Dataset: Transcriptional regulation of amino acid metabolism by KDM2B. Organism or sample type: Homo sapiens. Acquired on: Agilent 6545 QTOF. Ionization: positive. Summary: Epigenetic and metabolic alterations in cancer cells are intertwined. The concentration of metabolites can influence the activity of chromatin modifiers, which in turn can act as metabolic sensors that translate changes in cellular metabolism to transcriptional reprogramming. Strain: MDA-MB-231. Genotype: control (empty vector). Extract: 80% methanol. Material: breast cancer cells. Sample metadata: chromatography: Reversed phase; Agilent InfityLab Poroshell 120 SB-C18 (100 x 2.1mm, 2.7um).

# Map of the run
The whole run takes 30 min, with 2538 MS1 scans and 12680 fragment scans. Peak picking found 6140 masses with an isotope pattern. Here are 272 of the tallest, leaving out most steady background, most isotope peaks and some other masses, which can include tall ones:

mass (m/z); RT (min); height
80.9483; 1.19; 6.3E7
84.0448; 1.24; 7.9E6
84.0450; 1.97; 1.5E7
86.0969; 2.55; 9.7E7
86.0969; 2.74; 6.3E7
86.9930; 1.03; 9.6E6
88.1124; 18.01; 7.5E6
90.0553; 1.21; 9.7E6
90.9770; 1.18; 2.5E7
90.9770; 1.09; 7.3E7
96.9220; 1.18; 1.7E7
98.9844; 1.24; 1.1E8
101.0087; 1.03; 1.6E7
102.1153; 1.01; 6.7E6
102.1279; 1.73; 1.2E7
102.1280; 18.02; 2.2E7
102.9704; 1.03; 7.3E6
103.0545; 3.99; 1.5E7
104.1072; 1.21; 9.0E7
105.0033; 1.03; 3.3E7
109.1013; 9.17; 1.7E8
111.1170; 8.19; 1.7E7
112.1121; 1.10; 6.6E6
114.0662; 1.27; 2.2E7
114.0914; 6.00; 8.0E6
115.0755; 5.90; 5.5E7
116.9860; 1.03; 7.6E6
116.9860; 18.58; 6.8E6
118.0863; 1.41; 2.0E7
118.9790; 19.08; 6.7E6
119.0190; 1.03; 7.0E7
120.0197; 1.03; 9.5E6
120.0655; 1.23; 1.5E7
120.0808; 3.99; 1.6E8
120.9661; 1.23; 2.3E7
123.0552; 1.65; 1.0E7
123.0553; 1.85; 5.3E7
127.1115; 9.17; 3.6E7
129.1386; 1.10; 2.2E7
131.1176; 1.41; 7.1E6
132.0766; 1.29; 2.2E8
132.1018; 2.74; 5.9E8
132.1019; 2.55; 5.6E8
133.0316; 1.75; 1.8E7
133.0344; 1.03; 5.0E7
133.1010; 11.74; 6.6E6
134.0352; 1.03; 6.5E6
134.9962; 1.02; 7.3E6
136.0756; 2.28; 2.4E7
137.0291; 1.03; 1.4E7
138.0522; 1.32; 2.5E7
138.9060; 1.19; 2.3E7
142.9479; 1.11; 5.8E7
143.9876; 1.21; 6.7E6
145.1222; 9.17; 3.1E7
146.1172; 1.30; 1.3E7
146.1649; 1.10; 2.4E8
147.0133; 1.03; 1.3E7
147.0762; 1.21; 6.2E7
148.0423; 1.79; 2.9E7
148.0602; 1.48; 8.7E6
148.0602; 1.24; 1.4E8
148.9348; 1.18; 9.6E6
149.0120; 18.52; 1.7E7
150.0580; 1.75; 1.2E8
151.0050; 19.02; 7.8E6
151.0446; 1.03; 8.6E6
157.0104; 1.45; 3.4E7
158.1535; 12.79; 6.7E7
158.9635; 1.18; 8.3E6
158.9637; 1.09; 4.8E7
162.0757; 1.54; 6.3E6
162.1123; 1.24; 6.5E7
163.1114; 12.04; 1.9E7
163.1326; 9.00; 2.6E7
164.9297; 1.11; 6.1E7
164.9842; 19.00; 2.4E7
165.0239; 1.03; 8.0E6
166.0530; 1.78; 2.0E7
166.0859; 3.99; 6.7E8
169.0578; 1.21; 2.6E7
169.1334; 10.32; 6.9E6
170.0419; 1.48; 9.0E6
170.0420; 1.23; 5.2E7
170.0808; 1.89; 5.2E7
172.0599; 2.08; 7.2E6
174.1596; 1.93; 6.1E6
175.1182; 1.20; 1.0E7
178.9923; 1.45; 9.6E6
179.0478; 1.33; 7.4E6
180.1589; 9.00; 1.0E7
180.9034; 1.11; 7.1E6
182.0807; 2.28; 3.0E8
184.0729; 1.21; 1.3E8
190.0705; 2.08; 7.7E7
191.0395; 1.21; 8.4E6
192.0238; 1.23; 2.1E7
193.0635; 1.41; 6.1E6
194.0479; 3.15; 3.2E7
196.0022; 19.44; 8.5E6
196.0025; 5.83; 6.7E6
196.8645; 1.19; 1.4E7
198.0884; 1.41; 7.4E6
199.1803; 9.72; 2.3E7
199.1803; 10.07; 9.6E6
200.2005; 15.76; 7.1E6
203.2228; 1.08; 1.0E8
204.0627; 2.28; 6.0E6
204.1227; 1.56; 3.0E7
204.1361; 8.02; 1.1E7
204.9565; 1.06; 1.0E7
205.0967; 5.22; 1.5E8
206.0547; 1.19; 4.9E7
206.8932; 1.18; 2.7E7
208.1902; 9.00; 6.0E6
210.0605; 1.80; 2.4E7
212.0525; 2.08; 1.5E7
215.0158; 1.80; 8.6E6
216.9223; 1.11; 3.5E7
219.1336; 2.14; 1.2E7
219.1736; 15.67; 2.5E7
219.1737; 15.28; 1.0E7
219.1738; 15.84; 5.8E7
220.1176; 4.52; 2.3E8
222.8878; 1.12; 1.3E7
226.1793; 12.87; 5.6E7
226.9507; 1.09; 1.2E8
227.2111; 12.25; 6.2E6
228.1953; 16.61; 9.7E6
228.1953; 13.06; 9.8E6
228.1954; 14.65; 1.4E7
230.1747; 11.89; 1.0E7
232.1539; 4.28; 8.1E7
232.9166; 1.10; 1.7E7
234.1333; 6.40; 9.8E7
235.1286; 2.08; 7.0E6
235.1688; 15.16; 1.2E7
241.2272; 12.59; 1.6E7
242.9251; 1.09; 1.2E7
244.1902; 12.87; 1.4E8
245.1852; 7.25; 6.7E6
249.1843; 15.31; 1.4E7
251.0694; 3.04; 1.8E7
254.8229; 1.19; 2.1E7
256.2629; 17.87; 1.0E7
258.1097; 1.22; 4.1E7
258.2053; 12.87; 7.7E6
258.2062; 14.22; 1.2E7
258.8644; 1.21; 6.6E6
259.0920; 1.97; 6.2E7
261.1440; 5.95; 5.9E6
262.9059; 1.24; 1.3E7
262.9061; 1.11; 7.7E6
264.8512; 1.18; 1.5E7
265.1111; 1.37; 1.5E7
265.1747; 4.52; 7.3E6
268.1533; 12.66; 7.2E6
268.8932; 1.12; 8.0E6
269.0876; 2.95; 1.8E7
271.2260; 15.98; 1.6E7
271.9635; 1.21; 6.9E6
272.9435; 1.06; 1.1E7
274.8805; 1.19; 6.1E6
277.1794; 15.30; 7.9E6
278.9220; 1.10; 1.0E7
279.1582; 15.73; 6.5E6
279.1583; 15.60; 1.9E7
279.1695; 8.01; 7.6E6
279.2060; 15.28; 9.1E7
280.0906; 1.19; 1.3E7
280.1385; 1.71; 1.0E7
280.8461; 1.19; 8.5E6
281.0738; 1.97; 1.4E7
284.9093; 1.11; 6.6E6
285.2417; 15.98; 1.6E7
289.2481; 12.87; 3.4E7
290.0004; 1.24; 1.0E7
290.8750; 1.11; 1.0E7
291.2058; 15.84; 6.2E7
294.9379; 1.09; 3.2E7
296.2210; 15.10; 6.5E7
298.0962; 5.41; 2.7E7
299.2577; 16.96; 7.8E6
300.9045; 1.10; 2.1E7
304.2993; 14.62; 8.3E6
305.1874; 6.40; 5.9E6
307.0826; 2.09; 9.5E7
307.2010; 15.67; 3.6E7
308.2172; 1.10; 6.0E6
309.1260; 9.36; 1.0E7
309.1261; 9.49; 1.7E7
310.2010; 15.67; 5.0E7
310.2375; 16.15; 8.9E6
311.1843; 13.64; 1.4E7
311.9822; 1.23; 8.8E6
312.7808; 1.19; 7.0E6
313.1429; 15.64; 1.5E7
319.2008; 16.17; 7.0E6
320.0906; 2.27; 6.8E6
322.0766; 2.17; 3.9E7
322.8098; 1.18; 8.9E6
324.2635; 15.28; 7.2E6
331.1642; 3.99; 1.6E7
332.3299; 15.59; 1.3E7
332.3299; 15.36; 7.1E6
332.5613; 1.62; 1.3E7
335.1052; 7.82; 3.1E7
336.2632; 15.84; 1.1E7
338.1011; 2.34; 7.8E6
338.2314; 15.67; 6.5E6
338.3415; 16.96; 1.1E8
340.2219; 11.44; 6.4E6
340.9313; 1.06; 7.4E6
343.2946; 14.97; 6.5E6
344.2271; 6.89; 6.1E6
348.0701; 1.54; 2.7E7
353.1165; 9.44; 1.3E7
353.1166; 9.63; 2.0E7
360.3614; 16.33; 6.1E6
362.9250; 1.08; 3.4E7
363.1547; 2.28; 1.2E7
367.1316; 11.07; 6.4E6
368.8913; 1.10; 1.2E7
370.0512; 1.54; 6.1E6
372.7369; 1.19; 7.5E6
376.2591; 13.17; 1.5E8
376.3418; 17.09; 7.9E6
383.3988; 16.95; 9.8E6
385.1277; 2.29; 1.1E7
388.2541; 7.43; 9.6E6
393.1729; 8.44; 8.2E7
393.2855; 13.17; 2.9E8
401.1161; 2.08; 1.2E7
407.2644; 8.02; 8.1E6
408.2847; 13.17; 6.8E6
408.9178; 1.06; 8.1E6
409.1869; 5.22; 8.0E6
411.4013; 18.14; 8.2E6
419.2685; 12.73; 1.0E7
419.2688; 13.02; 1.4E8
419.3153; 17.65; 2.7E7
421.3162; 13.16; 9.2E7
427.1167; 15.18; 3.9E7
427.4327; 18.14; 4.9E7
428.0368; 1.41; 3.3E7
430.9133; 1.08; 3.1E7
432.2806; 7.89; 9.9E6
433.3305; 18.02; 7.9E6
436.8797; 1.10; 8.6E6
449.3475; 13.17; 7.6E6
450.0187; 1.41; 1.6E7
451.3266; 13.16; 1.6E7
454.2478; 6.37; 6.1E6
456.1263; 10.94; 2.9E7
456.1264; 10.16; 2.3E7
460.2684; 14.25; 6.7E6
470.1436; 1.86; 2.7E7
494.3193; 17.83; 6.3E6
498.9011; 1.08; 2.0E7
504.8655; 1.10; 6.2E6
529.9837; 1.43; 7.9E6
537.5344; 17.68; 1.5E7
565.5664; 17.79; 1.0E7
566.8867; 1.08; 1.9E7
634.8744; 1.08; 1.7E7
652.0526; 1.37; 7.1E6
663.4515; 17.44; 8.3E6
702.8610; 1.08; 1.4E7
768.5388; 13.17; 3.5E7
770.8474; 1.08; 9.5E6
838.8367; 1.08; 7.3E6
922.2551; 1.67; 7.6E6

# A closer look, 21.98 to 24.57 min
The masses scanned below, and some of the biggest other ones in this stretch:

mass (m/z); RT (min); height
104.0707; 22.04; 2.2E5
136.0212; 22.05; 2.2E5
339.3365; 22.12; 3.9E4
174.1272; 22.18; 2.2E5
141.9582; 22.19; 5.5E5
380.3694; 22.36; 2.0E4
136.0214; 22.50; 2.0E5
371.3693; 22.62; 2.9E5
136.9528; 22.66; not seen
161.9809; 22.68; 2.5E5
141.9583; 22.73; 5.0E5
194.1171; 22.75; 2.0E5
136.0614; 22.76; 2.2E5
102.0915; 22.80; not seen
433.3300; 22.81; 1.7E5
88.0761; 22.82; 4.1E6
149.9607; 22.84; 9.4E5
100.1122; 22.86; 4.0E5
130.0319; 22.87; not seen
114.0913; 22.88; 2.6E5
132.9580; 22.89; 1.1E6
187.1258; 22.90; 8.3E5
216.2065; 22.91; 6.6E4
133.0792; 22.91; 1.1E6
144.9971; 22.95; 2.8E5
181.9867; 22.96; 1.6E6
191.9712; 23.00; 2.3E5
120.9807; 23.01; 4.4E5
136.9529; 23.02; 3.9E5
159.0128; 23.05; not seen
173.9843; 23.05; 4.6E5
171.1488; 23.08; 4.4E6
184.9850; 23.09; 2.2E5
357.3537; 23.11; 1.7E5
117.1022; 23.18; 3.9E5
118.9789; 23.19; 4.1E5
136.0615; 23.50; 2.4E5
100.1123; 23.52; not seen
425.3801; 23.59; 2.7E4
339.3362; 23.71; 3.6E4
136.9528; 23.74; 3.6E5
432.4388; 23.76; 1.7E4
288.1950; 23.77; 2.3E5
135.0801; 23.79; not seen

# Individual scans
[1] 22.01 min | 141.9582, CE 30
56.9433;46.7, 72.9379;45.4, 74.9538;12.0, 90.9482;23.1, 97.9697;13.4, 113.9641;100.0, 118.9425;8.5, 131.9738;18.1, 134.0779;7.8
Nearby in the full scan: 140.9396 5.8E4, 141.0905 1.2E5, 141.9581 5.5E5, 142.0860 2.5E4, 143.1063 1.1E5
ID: Likely inorganic or metal-containing ion. Estimated probability 0.80.

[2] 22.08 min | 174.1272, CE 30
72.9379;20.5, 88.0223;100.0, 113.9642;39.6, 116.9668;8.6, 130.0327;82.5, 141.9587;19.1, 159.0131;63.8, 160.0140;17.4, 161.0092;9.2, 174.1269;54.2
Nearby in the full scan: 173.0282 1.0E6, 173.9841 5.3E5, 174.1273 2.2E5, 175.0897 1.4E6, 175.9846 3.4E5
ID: Best ion formula, uncertain: C12H16N+. The call may need more than this one scan. Much of the strong signal is not assigned to this ion. The spectrum may be mixed.

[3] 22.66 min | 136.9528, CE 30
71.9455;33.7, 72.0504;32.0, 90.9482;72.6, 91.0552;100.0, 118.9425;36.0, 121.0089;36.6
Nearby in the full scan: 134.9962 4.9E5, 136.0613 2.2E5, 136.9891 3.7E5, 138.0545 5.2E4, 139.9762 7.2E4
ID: Likely inorganic or metal-containing ion. A better scan would help confirm this. Estimated probability 0.78.

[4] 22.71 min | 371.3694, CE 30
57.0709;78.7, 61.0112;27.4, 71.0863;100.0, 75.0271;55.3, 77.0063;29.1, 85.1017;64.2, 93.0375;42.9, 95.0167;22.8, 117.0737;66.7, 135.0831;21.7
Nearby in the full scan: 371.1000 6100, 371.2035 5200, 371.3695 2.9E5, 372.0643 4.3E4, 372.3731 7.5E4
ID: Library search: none. Formula: undetermined. Fragments with one fitting formula: 85.1017 C6H13+.

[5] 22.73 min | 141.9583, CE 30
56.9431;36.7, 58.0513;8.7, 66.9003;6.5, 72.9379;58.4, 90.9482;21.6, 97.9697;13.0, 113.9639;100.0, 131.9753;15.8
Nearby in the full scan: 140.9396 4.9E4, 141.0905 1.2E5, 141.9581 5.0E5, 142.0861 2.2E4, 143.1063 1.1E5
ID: Likely inorganic or metal-containing ion. Estimated probability 0.80.

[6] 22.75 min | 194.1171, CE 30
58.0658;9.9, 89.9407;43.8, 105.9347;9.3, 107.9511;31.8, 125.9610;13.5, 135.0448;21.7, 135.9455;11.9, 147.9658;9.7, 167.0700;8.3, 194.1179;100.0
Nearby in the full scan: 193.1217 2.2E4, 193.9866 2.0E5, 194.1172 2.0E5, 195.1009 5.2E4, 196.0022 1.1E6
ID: Best ion formula, uncertain: C11H16NO2+. The spectrum may be mixed.

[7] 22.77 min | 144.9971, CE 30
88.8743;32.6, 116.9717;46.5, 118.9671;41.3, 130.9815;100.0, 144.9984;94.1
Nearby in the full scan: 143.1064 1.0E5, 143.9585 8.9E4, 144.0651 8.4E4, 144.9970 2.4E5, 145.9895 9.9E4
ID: Likely inorganic or metal-containing ion. Estimated probability 0.80.

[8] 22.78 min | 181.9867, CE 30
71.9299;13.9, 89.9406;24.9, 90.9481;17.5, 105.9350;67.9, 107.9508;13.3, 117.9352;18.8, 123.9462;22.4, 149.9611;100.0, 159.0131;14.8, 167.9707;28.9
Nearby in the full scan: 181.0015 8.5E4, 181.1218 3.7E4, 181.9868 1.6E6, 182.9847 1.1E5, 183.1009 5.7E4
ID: Likely inorganic or metal-containing ion. Estimated probability 0.80.

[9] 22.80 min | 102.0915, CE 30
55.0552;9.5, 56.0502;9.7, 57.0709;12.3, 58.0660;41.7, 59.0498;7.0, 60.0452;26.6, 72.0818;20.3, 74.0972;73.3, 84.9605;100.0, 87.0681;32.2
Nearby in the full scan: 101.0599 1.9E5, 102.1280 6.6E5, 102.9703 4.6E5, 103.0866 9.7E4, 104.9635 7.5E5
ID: Best ion formula, uncertain: C5H12NO+. Estimated probability 0.84.
Peaks:
- 55.0552 = C4H7+ (CH5NO lost)
- 56.0502 = C3H6N+ (C2H6O lost)
- 57.0709 = C4H9+ (CH3NO lost)
- 58.0660 = C3H8N+ (C2H4O lost)
- 59.0498 = C3H7O+ (C2H5N lost)
- 60.0452 = C2H6NO+ (C3H6 lost)
- 72.0818 = C4H10N+ (CH2O lost)
- 74.0972 = C4H12N+ (CO lost)

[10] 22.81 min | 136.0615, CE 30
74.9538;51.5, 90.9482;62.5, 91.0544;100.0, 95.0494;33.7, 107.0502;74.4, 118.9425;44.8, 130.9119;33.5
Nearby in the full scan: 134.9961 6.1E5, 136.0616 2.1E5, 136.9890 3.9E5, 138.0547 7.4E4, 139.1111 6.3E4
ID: Best ion formula, uncertain: C5H6N5+.

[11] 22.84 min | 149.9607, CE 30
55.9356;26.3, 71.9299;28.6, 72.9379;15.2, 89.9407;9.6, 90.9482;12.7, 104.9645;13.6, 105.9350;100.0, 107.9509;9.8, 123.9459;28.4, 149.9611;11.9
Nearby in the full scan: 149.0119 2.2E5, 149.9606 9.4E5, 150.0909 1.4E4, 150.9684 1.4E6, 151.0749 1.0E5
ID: Likely inorganic or metal-containing ion. Estimated probability 0.80.

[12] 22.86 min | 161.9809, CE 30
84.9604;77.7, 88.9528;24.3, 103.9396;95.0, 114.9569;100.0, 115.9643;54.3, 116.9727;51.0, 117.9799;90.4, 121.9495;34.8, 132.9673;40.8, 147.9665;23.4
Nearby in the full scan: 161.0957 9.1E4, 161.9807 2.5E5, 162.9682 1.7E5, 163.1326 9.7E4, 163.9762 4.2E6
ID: Likely inorganic or metal-containing ion. Estimated probability 0.80.

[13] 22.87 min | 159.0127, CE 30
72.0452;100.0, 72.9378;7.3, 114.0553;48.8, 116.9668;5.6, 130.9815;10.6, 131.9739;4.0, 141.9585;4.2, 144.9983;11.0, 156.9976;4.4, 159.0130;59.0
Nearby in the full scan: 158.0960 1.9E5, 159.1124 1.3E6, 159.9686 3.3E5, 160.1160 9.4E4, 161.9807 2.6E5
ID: Likely inorganic or metal-containing ion. A better scan would help confirm this. Estimated probability 0.78.

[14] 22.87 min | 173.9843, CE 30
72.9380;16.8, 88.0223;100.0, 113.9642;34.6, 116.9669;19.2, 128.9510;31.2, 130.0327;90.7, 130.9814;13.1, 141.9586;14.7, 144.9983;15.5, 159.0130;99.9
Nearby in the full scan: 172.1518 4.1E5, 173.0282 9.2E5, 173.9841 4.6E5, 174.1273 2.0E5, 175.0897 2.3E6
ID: Likely inorganic or metal-containing ion. Estimated probability 0.80.

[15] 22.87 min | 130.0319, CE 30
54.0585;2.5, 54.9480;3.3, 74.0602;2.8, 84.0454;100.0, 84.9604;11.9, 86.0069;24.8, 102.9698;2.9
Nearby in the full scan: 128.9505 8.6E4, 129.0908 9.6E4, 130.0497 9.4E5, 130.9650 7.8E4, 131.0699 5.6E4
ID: Composition C5H8NOS+; not identified further. Possibly formed in the source. Estimated probability 1.00.
Peaks:
- 84.0454 = C4H6NO+ (CH2S lost)
- 86.0069 = C3H4NS+ (C2H4O lost)

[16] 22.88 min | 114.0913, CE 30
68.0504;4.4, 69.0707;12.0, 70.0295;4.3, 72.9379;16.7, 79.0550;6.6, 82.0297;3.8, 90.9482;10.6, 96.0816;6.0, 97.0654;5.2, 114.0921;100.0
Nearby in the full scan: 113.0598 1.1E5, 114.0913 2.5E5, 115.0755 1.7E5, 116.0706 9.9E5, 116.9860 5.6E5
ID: Composition C6H12NO+; not identified further. Estimated probability 1.00.
Peaks:
- 68.0504 = C4H6N+ (C2H6O lost)
- 69.0707 = C5H9+ (CH3NO lost)
- 70.0295 = C3H4NO+ (C3H8 lost)
- 79.0550 = C6H7+ (H2O + NH3 lost)
- 96.0816 = C6H10N+ (H2O lost)
- 97.0654 = C6H9O+ (NH3 lost)
- 114.0921 = precursor

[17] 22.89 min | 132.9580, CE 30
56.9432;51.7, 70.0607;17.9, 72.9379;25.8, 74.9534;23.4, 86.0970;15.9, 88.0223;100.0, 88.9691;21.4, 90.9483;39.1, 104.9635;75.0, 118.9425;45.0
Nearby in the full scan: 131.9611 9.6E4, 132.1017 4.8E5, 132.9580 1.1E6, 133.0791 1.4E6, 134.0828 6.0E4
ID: Likely inorganic or metal-containing ion. Estimated probability 0.80. The spectrum may be mixed.

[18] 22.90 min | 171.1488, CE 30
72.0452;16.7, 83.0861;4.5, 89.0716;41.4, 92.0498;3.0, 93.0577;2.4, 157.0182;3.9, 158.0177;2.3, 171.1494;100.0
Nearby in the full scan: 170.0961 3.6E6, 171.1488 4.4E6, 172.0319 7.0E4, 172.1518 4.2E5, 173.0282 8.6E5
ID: Tentatively 3-Cyclohexyl-1,1-dimethylurea, CN(C)C(=O)NC1CCCCC1 (C9H18N2O, [M+H]+). Estimated probability 0.65.
Structure candidates for C9H18N2O [M+H]+, most likely first:
- 3-Cyclohexyl-1,1-dimethylurea, CN(C)C(=O)NC1CCCCC1: 0.65
- other: 0.35
Peaks:
- 72.0452 = C3H6NO+ (C6H13N lost)
- 83.0861 = C6H11+ (C3H8N2O lost)
- 89.0716 = C3H9N2O+ (C6H10 lost)
- 92.0498 = C6H6N+
- 171.1494 = precursor

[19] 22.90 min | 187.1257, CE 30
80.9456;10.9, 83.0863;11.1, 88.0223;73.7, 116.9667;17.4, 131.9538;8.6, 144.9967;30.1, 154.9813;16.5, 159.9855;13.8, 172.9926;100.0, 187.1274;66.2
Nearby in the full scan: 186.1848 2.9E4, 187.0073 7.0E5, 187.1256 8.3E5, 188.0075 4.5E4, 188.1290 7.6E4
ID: C9H19N2S+; most likely C9H18N2S as [M+H]+. No structure assigned. Much of the strong signal is not assigned to this ion.

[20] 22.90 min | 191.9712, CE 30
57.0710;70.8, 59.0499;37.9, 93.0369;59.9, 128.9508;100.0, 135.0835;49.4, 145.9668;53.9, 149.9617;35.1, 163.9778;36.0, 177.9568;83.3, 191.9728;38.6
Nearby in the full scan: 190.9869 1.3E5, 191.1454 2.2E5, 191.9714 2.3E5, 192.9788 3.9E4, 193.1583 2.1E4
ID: Likely inorganic or metal-containing ion. Estimated probability 0.80.

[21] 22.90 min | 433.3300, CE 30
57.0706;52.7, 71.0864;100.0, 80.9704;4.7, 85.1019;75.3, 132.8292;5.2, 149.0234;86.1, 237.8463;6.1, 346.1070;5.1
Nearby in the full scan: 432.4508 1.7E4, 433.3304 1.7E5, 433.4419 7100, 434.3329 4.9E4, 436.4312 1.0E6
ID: C27H45O4+; most likely C27H44O4 as [M+H]+. No structure assigned. Estimated probability 0.92.
Structure candidates for C27H44O4 [M+H]+, most likely first:
- CC(C)CCCCCCCOC(=O)c1ccccc1C(=O)OCCCCCCC(C)C: 0.14
- 2-O-decyl 1-O-nonyl benzene-1,2-dicarboxylate, CCCCCCCCCCOC(=O)c1ccccc1C(=O)OCCCCCCCCC: 0.09
- other: 0.77
Peaks:
- 57.0706 = C4H9+
- 71.0864 = C5H11+
- 85.1019 = C6H13+
- 149.0234 = C8H5O3+

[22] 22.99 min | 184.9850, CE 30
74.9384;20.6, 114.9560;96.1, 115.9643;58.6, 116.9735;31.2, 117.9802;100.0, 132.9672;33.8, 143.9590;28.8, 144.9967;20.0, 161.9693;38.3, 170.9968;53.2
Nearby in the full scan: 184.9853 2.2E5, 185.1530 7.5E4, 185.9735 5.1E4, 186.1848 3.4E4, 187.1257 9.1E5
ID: Likely inorganic or metal-containing ion. Estimated probability 0.80.

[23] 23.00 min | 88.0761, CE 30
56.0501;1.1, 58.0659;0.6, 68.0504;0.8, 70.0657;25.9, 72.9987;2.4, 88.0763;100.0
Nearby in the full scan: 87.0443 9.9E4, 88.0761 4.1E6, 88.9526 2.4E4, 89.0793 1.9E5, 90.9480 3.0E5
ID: Composition C4H10NO+; not identified further. Estimated probability 0.92.
Structure candidates, most likely first:
- Diethanolamine, OCCNCCO as [M+H-H2O]+: 0.28
- 1,2-dimethylaziridin-2-ol, CN1CC1(C)O as [M+H]+: 0.05
- 2-(1-Aziridinyl)ethanol, OCCN1CC1 as [M+H]+: 0.04
- other: 0.63
Peaks:
- 56.0501 = C3H6N+ (CH4O lost)
- 70.0657 = C4H8N+ (H2O lost)
- 88.0763 = precursor

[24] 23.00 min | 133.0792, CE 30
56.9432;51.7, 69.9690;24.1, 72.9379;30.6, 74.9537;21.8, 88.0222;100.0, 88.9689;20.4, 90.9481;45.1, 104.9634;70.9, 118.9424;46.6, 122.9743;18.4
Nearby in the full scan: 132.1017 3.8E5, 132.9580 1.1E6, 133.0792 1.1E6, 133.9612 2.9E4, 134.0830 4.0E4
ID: Best ion formula, uncertain: C5H13N2S+. Much of the strong signal is not assigned to this ion.

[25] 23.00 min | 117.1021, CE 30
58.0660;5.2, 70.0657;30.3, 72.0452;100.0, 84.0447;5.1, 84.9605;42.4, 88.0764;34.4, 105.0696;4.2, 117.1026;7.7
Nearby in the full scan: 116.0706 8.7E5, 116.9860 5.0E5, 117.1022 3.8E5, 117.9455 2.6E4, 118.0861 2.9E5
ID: C5H13N2O+; most likely C5H12N2O as [M+H]+. No structure assigned. Estimated probability 0.90. The spectrum may be mixed.
Structure candidates for C5H12N2O [M+H]+, most likely first:
- Tetramethylurea, CN(C)C(=O)N(C)C: 0.56
- other: 0.44
Peaks:
- 58.0660 = C3H8N+ (C2H5NO lost)
- 70.0657 = C4H8N+ (CH5NO lost)
- 72.0452 = C3H6NO+ (C2H7N lost)
- 88.0764 = C4H10NO+ (CH3N lost)
- 117.1026 = precursor

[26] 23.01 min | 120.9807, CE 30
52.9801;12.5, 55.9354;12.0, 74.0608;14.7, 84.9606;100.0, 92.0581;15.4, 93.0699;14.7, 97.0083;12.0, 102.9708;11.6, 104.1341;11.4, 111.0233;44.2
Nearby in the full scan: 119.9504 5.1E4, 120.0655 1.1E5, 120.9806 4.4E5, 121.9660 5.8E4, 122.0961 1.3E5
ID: Probably not a sample metabolite as such: calcium adduct ion, CaC2H4NONa+. A better scan would help confirm this. Estimated probability 0.72.

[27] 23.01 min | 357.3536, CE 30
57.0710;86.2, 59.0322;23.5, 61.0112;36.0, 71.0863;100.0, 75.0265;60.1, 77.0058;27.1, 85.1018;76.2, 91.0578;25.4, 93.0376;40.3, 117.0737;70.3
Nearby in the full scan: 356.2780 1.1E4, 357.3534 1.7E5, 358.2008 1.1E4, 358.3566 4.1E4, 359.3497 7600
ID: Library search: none. Formula: undetermined. Fragments with one fitting formula: 85.1018 C6H13+.

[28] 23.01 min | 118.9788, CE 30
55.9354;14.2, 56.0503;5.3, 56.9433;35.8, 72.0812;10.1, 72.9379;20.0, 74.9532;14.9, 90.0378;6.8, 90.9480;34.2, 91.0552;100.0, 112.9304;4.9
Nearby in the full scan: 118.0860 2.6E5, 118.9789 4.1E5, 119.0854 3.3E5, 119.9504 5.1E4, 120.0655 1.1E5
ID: Likely inorganic or metal-containing ion. Estimated probability 0.80.

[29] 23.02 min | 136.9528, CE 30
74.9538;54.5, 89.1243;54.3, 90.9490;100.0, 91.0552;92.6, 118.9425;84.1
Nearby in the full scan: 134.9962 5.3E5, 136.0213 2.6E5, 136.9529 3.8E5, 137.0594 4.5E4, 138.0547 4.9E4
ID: Likely inorganic or metal-containing ion. Estimated probability 0.80.

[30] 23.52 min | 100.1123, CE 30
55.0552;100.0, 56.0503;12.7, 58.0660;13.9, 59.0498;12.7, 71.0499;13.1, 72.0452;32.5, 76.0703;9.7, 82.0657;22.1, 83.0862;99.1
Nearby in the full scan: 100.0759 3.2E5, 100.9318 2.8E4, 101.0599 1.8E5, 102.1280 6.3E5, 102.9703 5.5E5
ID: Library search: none. Formula: undetermined. Losses from the precursor: NH3 to 83.0862, C3H6 to 58.0660, C2H7N to 55.0552. Fragments with one fitting formula: 83.0862 C6H11+.

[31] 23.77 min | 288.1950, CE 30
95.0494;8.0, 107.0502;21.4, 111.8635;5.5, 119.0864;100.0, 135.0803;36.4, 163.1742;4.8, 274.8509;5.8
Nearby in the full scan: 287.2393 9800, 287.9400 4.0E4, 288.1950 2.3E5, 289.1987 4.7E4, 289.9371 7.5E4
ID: C18H26NO2+; most likely C18H22O2 as [M+NH4]+. No structure assigned. Estimated probability 0.97.
Structure candidates for C18H22O2 [M+NH4]+, most likely first:
- Dicumyl peroxide, CC(C)(OOC(C)(C)c1ccccc1)c1ccccc1: 0.10
- other: 0.90
Peaks:
- 95.0494 = C6H7O+
- 107.0502 = C7H7O+
- 119.0864 = C9H11+
- 135.0803 = C9H11O+

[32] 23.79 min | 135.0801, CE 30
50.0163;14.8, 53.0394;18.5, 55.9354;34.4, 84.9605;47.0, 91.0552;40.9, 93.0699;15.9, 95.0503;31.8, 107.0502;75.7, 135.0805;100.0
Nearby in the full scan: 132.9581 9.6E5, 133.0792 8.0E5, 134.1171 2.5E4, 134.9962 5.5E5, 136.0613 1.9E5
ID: Composition C9H11O+; not identified further. Estimated probability 1.00.
Peaks:
- 53.0394 = C4H5+ (C5H6O lost)
- 91.0552 = C7H7+ (C2H4O lost)
- 93.0699 = C7H9+ (C2H2O lost)
- 95.0503 = C6H7O+ (C3H4 lost)
- 107.0502 = C7H7O+ (C2H4 lost)
- 135.0805 = precursor

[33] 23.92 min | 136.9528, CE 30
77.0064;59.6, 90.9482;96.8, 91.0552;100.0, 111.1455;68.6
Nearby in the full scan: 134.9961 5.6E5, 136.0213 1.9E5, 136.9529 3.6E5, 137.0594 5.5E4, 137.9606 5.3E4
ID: Probably not a sample metabolite as such: iron adduct ion, FeCH5O4+. A better scan would help confirm this. Estimated probability 0.93.

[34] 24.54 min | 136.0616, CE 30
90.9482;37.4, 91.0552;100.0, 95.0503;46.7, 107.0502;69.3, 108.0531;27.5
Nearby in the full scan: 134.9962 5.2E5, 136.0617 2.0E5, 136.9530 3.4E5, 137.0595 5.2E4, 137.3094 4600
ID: Best ion formula, uncertain: C5H6N5+. A better scan would help confirm this.

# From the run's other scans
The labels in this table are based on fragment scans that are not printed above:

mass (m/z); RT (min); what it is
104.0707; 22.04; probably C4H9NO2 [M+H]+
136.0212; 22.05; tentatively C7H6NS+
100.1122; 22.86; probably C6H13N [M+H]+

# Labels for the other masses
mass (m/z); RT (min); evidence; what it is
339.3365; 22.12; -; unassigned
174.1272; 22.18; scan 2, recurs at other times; tentatively C12H16N+ (the spectrum may be mixed) (perhaps background, or a peak's tail)
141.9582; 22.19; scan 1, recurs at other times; probably an inorganic or metal-containing ion (perhaps background, or a peak's tail)
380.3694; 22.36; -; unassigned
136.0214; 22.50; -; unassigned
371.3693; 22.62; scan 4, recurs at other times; unassigned (perhaps background, or a peak's tail)
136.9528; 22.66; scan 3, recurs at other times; probably an inorganic or metal-containing ion (not in the survey scan, so doubtful) (perhaps background, or a peak's tail)
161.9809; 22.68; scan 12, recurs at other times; probably an inorganic or metal-containing ion (perhaps background, or a peak's tail)
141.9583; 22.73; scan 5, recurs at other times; probably an inorganic or metal-containing ion (perhaps background, or a peak's tail)
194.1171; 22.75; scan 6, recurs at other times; tentatively C11H16NO2+ (the spectrum may be mixed) (perhaps background, or a peak's tail)
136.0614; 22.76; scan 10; tentatively C5H6N5+
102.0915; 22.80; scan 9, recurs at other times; tentatively C5H12NO+ (not in the survey scan, so doubtful) (perhaps background, or a peak's tail)
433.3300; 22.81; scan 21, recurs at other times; probably C27H44O4 [M+H]+ (perhaps background, or a peak's tail)
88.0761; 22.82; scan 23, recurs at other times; C4H10NO+ (perhaps background, or a peak's tail)
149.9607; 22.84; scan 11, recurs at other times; probably an inorganic or metal-containing ion (perhaps background, or a peak's tail)
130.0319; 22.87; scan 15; C5H8NOS+ (not in the survey scan, so doubtful)
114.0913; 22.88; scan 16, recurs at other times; C6H12NO+ (perhaps background, or a peak's tail)
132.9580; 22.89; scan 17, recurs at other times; probably an inorganic or metal-containing ion (perhaps background, or a peak's tail)
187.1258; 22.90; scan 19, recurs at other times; probably C9H18N2S [M+H]+ (the spectrum may be mixed) (perhaps background, or a peak's tail)
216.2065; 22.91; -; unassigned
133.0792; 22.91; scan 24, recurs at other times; tentatively C5H13N2S+ (the spectrum may be mixed) (perhaps background, or a peak's tail)
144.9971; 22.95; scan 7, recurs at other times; probably an inorganic or metal-containing ion (perhaps background, or a peak's tail)
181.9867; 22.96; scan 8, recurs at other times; probably an inorganic or metal-containing ion (perhaps background, or a peak's tail)
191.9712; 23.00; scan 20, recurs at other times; probably an inorganic or metal-containing ion (perhaps background, or a peak's tail)
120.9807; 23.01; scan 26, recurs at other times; probably a calcium adduct ion (perhaps background, or a peak's tail)
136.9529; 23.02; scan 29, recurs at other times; probably an inorganic or metal-containing ion (perhaps background, or a peak's tail)
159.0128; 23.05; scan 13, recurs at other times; probably an inorganic or metal-containing ion (not in the survey scan, so doubtful) (perhaps background, or a peak's tail)
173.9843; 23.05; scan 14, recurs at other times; probably an inorganic or metal-containing ion (perhaps background, or a peak's tail)
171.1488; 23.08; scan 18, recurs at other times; tentatively 3-Cyclohexyl-1,1-dimethylurea, C9H18N2O [M+H]+ (perhaps background, or a peak's tail)
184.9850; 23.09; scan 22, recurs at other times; probably an inorganic or metal-containing ion (perhaps background, or a peak's tail)
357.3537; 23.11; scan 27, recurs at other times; unassigned (perhaps background, or a peak's tail)
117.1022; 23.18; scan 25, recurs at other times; probably C5H12N2O [M+H]+ (the spectrum may be mixed) (perhaps background, or a peak's tail)
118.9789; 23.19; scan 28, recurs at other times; probably an inorganic or metal-containing ion (perhaps background, or a peak's tail)
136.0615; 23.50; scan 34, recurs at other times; tentatively C5H6N5+ (perhaps background, or a peak's tail)
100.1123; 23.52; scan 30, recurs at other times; unassigned (perhaps background, or a peak's tail)
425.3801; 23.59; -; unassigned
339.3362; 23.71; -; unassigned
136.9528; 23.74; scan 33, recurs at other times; probably an iron adduct ion (perhaps background, or a peak's tail)
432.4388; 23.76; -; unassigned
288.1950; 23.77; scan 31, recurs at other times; probably C18H22O2 [M+NH4]+ (perhaps background, or a peak's tail)
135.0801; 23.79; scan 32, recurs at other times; C9H11O+ (not in the survey scan, so doubtful) (perhaps background, or a peak's tail)